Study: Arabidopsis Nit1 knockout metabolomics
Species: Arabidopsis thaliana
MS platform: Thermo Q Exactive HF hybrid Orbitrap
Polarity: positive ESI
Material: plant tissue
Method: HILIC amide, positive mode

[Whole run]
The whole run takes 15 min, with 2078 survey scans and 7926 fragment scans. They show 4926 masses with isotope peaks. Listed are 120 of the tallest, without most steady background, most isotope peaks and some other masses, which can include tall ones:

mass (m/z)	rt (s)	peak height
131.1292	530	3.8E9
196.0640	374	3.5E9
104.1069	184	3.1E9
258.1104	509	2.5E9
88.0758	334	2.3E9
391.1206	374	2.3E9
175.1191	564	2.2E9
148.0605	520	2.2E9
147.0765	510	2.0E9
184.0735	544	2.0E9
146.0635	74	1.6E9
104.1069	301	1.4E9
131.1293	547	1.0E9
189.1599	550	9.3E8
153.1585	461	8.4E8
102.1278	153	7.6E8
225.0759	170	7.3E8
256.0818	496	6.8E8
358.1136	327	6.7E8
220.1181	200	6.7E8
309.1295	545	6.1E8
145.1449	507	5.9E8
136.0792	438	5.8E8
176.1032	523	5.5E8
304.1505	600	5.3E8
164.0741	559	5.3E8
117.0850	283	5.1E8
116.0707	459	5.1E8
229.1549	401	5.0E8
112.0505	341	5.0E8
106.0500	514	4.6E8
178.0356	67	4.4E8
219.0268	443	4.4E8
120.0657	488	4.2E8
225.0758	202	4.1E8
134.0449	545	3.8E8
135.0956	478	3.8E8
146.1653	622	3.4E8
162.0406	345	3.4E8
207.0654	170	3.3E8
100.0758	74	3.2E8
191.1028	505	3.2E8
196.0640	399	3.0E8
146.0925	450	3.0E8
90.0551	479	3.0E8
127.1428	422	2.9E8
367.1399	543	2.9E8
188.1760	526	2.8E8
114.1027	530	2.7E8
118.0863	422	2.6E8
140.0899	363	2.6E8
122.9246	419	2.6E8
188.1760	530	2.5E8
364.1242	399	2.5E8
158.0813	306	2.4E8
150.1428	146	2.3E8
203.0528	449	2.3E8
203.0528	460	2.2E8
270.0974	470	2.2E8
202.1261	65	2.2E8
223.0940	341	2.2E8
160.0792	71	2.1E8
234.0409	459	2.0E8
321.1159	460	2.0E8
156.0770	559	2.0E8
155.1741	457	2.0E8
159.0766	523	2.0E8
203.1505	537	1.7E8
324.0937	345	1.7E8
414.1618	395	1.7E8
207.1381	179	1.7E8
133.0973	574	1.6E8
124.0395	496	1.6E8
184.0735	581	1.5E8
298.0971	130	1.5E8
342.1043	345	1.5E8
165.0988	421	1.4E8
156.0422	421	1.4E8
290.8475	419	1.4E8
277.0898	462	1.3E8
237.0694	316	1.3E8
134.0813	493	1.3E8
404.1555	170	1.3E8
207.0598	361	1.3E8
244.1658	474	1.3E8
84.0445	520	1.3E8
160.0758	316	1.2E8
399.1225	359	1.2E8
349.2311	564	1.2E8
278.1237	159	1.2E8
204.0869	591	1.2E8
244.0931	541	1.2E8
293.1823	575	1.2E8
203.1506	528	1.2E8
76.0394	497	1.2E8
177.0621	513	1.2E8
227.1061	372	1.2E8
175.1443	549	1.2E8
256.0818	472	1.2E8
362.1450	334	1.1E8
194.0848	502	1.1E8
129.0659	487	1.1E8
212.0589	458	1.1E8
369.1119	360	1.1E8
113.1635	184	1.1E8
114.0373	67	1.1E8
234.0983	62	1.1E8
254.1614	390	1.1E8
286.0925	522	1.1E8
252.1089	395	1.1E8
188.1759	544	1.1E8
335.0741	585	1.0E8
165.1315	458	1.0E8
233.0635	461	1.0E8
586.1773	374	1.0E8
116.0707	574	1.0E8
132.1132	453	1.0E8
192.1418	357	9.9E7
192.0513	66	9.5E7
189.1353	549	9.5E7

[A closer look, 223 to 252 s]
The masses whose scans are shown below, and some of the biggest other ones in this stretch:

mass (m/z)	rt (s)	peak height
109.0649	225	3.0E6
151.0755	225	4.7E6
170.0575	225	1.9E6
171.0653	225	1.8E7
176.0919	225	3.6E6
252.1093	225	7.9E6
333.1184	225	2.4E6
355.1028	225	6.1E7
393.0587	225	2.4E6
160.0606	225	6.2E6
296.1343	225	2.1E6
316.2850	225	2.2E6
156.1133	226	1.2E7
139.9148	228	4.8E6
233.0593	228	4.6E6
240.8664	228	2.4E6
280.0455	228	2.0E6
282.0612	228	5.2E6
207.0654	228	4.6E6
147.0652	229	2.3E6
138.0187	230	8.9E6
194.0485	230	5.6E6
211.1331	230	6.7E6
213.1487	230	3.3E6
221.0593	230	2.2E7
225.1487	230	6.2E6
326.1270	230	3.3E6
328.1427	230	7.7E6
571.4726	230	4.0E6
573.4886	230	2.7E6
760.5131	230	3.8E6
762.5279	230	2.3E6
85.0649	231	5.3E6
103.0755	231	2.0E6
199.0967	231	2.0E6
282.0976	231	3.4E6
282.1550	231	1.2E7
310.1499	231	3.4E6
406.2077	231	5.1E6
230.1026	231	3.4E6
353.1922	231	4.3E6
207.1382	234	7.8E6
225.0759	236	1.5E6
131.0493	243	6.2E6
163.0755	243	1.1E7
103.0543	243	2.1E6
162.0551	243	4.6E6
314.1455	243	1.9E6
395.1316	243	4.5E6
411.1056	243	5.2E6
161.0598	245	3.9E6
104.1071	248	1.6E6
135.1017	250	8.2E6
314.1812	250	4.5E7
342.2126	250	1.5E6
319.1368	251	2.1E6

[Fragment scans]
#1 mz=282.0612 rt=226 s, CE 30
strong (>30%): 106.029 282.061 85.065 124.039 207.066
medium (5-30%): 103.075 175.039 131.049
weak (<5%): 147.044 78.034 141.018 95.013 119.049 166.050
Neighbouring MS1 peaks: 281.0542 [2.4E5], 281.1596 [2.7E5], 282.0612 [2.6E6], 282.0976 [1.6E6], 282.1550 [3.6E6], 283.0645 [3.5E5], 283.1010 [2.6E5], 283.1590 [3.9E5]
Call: Precursor loses C6H8O6 to 106.029. Tentative composition C12H12NO7+. The spectrum may be mixed.
Ranked candidates for C12H11NO7 [M+H]+: O=C1OC(C(O)COC(=O)c2cccnc2)C(O)=C1O (0.17) | O=C1OC(C(O)CO)C(OC(=O)c2cccnc2)=C1O (0.14) | other (0.69)

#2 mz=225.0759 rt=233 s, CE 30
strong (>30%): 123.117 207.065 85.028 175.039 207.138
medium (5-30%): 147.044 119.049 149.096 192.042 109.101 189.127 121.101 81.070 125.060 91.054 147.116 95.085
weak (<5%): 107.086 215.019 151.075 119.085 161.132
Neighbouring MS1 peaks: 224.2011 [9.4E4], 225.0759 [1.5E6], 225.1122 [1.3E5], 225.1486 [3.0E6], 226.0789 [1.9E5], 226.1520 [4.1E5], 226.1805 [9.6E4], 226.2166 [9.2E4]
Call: Precursor loses H2O to 207.065. The ion is C11H13O5+. The spectrum may be mixed.

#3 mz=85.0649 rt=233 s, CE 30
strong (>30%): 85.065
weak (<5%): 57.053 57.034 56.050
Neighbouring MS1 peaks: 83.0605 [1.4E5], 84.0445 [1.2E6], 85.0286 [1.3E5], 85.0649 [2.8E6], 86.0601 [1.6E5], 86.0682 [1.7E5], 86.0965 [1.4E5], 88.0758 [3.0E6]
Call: Precursor loses C2H4 to 57.034. The ion is C5H9O+. Possibly formed in the source.

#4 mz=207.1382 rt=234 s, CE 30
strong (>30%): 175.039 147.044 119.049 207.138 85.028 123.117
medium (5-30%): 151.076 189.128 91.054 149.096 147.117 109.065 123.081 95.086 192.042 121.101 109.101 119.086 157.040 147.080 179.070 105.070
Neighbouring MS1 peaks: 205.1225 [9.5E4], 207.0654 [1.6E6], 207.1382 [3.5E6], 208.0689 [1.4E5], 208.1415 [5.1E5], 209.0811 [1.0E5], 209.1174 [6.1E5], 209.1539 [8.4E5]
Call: Precursor loses H2O to 189.128, C4H8 to 151.076, C2H4O2 to 147.117. The ion is C13H19O2+.

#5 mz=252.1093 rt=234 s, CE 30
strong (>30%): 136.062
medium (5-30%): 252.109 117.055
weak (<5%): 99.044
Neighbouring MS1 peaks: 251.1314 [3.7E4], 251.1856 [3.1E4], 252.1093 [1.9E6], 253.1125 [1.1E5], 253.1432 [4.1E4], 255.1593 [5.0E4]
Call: [M+H]+ of C10H13N5O3; best candidate, uncertain: Deoxyadenosine, Nc1ncnc2c1ncn2C1CC(O)C(CO)O1.
Ranked candidates for C10H13N5O3 [M+H]+: Deoxyadenosine, Nc1ncnc2c1ncn2C1CC(O)C(CO)O1 (0.56) | 5'-deoxyadenosine, CC1OC(n2cnc3c(N)ncnc32)C(O)C1O (0.05) | other (0.39)

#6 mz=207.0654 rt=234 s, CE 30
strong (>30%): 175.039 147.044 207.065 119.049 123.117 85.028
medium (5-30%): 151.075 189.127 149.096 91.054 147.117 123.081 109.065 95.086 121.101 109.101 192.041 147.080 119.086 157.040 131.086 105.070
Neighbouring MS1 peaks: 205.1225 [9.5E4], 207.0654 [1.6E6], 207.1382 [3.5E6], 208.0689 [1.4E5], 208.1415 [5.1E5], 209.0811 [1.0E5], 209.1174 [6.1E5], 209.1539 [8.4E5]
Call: Precursor loses CH4O to 175.039, C2H4O2 to 147.044. Likely Sinapic acid, COc1cc(C=CC(=O)O)cc(OC)c1O (C11H12O5, [M+H-H2O]+). The spectrum may be mixed.
Ranked candidates for C11H12O5 [M+H-H2O]+: Sinapic acid, COc1cc(C=CC(=O)O)cc(OC)c1O (0.77) | other (0.23)

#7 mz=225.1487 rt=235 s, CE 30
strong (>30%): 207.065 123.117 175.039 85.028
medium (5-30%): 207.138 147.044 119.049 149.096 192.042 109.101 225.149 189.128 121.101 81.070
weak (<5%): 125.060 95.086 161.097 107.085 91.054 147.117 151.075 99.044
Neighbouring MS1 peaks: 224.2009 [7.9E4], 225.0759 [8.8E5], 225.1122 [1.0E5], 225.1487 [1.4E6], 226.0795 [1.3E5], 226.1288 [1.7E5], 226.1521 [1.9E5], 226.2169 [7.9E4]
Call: Precursor loses H2O to 207.138. C13H21O3+; most likely C13H20O3 as [M+H]+. No structure assigned. Much of the strong signal is not assigned to this ion.

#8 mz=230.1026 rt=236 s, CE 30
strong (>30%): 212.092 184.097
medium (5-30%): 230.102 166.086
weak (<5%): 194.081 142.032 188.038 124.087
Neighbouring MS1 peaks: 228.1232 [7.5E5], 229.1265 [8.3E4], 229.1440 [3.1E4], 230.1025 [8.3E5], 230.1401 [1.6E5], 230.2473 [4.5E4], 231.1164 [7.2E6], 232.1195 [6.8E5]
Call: Precursor loses H2O to 212.092, CH2O2 to 184.097. Likely 1-(4-carboxybutanoyl)pyrrolidine-2-carboxylic acid, O=C(O)CCCC(=O)N1CCCC1C(=O)O (C10H15NO5, [M+H]+).
Ranked candidates for C10H15NO5 [M+H]+: 1-(4-carboxybutanoyl)pyrrolidine-2-carboxylic acid, O=C(O)CCCC(=O)N1CCCC1C(=O)O (0.70) | 1-[(3R)-3-carboxybutanoyl]pyrrolidine-2-carboxylic acid, CC(CC(=O)N1CCCC1C(=O)O)C(=O)O (0.03) | other (0.27)

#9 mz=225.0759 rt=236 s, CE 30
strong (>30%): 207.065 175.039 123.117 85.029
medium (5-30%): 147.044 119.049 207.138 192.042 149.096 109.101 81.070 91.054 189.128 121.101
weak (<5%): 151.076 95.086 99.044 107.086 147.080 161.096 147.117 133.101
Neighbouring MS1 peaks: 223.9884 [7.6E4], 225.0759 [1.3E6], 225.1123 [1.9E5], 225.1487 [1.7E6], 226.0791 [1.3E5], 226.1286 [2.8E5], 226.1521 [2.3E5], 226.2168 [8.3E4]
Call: Precursor loses H2O to 207.065. Assigned product ions: 207.065 C11H11O4+, 175.039 C10H7O3+, 85.029 C4H5O2+. [M+H]+ of C11H12O5; best candidate, uncertain: Sinapic acid, COc1cc(C=CC(=O)O)cc(OC)c1O. Class: Cinnamic acids and derivatives. The spectrum may be mixed.
Ranked candidates for C11H12O5 [M+H]+: Sinapic acid, COc1cc(C=CC(=O)O)cc(OC)c1O (0.65) | other (0.35)

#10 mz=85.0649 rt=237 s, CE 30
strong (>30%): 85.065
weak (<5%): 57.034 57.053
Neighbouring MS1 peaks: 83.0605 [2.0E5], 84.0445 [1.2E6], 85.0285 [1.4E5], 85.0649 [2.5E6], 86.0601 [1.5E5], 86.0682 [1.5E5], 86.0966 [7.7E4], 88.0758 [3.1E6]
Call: Precursor loses C2H4 to 57.034. Tentative composition C5H9O+.

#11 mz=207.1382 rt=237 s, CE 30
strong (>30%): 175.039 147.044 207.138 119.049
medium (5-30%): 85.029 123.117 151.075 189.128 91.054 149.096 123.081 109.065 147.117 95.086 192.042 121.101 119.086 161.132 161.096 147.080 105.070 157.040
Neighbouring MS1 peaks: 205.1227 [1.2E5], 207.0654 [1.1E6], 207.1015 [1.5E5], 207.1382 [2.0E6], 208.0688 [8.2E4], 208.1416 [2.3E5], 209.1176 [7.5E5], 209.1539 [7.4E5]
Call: Precursor loses H2O to 189.128, C4H8 to 151.075, C2H4O2 to 147.117. The ion is C13H19O2+.

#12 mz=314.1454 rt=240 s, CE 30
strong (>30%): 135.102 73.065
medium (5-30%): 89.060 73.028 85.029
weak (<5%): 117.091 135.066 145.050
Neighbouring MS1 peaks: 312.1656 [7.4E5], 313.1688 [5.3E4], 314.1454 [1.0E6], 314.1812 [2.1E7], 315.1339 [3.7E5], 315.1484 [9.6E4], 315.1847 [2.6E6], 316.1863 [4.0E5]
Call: Candidate ion formulas, none certain: C11H24NO9+ 0.67. Under C11H24NO9+: fragment formulas: 135.102 C6H15O3+, 89.060 C4H9O2+, 73.065 C4H9O+. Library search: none. The spectrum may be mixed.

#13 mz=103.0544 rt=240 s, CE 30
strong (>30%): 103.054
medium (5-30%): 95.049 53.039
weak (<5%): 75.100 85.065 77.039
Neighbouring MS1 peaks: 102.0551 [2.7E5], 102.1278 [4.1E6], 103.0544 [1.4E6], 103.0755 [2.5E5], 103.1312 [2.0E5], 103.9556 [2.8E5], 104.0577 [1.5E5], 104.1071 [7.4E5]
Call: Fragment formulas: 77.039 C6H5+, 53.039 C4H5+. The ion is C8H7+.

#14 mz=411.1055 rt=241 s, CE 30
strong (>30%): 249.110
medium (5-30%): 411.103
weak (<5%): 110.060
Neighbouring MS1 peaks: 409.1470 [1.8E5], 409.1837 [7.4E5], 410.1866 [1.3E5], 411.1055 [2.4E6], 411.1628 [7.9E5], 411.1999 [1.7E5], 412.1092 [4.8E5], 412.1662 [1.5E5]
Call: The ion is C17H24KO9+. This ion alone may not settle the call.

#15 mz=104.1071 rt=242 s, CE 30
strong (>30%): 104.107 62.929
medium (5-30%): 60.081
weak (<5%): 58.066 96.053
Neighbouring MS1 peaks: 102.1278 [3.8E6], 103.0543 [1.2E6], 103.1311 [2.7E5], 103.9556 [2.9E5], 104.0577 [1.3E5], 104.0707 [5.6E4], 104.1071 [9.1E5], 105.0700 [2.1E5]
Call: Fragments: 60.081 C3H10N+, 58.066 C3H8N+. Likely Choline, C[N+](C)(C)CCO (C5H14NO, [M]+).

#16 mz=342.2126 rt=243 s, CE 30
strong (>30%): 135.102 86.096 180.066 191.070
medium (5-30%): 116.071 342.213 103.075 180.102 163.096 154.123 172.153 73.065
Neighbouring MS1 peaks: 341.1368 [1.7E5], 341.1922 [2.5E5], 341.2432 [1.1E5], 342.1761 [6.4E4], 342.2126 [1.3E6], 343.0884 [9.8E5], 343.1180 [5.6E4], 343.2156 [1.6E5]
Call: Tentative composition C14H32NO8+. This ion alone may not settle the call.

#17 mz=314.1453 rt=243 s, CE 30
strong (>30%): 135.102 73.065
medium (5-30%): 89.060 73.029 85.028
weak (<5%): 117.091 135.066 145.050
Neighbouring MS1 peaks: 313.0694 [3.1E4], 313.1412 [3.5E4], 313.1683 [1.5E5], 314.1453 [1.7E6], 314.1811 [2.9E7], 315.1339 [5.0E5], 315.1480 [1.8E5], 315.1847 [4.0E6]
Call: Tentative composition C11H24NO9+. This ion alone may not settle the call. The spectrum may be mixed.

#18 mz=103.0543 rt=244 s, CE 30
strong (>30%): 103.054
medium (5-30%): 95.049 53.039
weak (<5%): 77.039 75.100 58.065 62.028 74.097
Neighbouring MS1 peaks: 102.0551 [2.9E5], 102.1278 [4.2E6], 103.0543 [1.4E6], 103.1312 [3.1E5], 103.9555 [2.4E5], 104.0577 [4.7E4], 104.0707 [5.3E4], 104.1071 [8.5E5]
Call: The ion is C8H7+.

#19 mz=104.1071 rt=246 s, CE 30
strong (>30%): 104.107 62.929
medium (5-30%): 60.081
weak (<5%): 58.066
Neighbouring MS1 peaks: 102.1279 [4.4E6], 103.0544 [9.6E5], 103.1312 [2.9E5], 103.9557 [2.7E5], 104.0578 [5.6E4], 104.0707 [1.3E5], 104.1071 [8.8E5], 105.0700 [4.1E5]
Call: Peaks explained: 60.081 C3H10N+, 58.066 C3H8N+. Likely Choline, C[N+](C)(C)CCO (C5H14NO, [M]+).

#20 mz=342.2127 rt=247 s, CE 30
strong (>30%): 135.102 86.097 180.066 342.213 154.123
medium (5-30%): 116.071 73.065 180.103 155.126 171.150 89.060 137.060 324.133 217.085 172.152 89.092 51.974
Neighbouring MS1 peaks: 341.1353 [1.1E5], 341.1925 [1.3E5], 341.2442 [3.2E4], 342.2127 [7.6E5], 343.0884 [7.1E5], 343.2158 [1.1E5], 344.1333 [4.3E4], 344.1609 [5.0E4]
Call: Tentative composition C14H32NO8+.
Ranked candidates for C14H31NO8 [M+H]+: NOCCOCCOCCOCCOCCOCCOCCO (0.16) | other (0.84)

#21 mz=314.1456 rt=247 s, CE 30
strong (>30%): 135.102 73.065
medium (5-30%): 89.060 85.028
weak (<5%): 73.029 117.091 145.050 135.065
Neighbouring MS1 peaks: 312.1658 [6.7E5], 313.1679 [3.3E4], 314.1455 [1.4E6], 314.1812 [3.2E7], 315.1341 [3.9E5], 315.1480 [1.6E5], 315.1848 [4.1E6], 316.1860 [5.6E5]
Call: Fragments with one fitting formula: 135.102 C6H15O3+, 89.060 C4H9O2+, 85.028 C4H5O2+, 73.065 C4H9O+. Candidate ion formulas, none certain: C11H24NO9+ 0.52. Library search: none. The spectrum may be mixed.

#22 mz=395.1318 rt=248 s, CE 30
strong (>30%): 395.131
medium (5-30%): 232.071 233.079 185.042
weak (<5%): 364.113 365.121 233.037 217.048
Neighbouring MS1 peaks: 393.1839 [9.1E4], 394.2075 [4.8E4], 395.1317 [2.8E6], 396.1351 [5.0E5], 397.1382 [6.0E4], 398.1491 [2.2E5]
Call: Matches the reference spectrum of Syringin. Formula C17H24O9, ion [M+Na]+, structure COc1cc(C=CCO)cc(OC)c1OC1OC(CO)C(O)C(O)C1O. No standard was run, so an isomer is possible.

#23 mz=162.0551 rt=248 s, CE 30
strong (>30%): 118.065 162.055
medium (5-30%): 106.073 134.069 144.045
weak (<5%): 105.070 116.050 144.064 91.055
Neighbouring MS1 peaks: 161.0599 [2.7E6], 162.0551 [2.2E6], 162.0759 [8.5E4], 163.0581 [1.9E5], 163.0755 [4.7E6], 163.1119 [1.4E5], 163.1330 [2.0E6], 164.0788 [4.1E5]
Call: Precursor loses H2O to 144.045, CO2 to 118.065. Likely Indole-3-carboxylic acid, O=C(O)c1c[nH]c2ccccc12 or a close isomer (C9H7NO2, [M+H]+). Class: Indoles and derivatives.

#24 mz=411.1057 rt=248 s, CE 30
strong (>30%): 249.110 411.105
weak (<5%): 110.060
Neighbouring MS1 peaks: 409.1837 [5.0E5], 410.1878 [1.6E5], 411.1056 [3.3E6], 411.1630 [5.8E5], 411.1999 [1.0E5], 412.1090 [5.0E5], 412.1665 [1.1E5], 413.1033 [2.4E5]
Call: Comes out with scan 22, and the two masses fit one molecule, C17H24O9, as [M+Na]+ there and [M+K]+ here. Without that clue: Tentative composition C20H20NaO8+. This scan alone may not settle the call.

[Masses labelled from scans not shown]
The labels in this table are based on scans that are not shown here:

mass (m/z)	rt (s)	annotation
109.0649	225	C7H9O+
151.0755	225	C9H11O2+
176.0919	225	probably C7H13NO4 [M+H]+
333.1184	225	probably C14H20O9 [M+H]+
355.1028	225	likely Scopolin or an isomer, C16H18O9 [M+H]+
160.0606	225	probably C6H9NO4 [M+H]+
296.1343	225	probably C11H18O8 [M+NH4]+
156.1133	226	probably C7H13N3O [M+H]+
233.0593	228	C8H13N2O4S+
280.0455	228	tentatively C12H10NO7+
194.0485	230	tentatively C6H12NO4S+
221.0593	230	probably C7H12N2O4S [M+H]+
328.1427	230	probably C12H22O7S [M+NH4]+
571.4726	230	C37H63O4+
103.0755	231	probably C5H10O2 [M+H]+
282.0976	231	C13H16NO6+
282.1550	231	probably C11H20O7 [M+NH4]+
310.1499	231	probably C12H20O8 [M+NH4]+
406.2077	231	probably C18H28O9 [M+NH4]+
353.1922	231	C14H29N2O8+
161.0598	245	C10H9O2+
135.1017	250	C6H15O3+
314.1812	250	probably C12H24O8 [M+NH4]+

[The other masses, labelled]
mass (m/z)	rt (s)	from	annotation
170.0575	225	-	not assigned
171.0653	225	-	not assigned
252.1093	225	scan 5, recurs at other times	tentatively Deoxyadenosine, C10H13N5O3 [M+H]+ (perhaps background, or a peak's tail)
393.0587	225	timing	probably [M+K]+ of the molecule that gives 355.1028 (likely Scopolin or an isomer)
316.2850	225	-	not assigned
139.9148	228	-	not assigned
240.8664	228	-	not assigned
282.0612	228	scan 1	tentatively C12H12NO7+ (the spectrum may be mixed)
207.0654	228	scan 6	likely Sinapic acid, C11H12O5 [M+H-H2O]+ (the spectrum may be mixed)
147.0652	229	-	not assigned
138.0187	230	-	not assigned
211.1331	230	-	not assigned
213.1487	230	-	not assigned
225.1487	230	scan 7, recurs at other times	probably C13H20O3 [M+H]+ (the spectrum may be mixed) (perhaps background, or a peak's tail)
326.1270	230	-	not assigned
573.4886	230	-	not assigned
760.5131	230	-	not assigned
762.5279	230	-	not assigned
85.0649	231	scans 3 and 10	probably C5H9O+
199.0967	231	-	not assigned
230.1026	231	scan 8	likely 1-(4-carboxybutanoyl)pyrrolidine-2-carboxylic acid, C10H15NO5 [M+H]+
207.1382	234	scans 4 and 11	C13H19O2+
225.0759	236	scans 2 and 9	tentatively Sinapic acid, C11H12O5 [M+H]+ (the spectrum may be mixed)
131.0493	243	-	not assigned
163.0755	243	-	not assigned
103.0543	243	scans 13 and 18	probably C8H7+
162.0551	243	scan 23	likely Indole-3-carboxylic acid or an isomer, C9H7NO2 [M+H]+
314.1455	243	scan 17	tentatively C11H24NO9+ (the spectrum may be mixed)
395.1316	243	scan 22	putatively Syringin or an isomer, C17H24O9 [M+Na]+
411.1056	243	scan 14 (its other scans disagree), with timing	probably [M+K]+ of the molecule that gives 395.1316 (putatively Syringin or an isomer)
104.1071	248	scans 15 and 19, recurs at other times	likely Choline, C5H14NO [M]+ (perhaps background, or a peak's tail)
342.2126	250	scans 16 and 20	tentatively C14H32NO8+
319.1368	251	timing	probably [M+Na]+ of the molecule that gives 314.1812 (C12H24O8)

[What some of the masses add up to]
- At 225 s, 2 masses probably come from one molecule, likely Scopolin or an isomer (C16H18O9): 355.1028 [M+H]+ and 393.0587 [M+K]+.
- At 243 s, 2 masses probably come from one molecule, putatively Syringin or an isomer (C17H24O9): 395.1316 [M+Na]+ and 411.1056 [M+K]+.
- At 250 s, 2 masses probably come from one molecule, C12H24O8: 314.1812 [M+NH4]+ and 319.1368 [M+Na]+.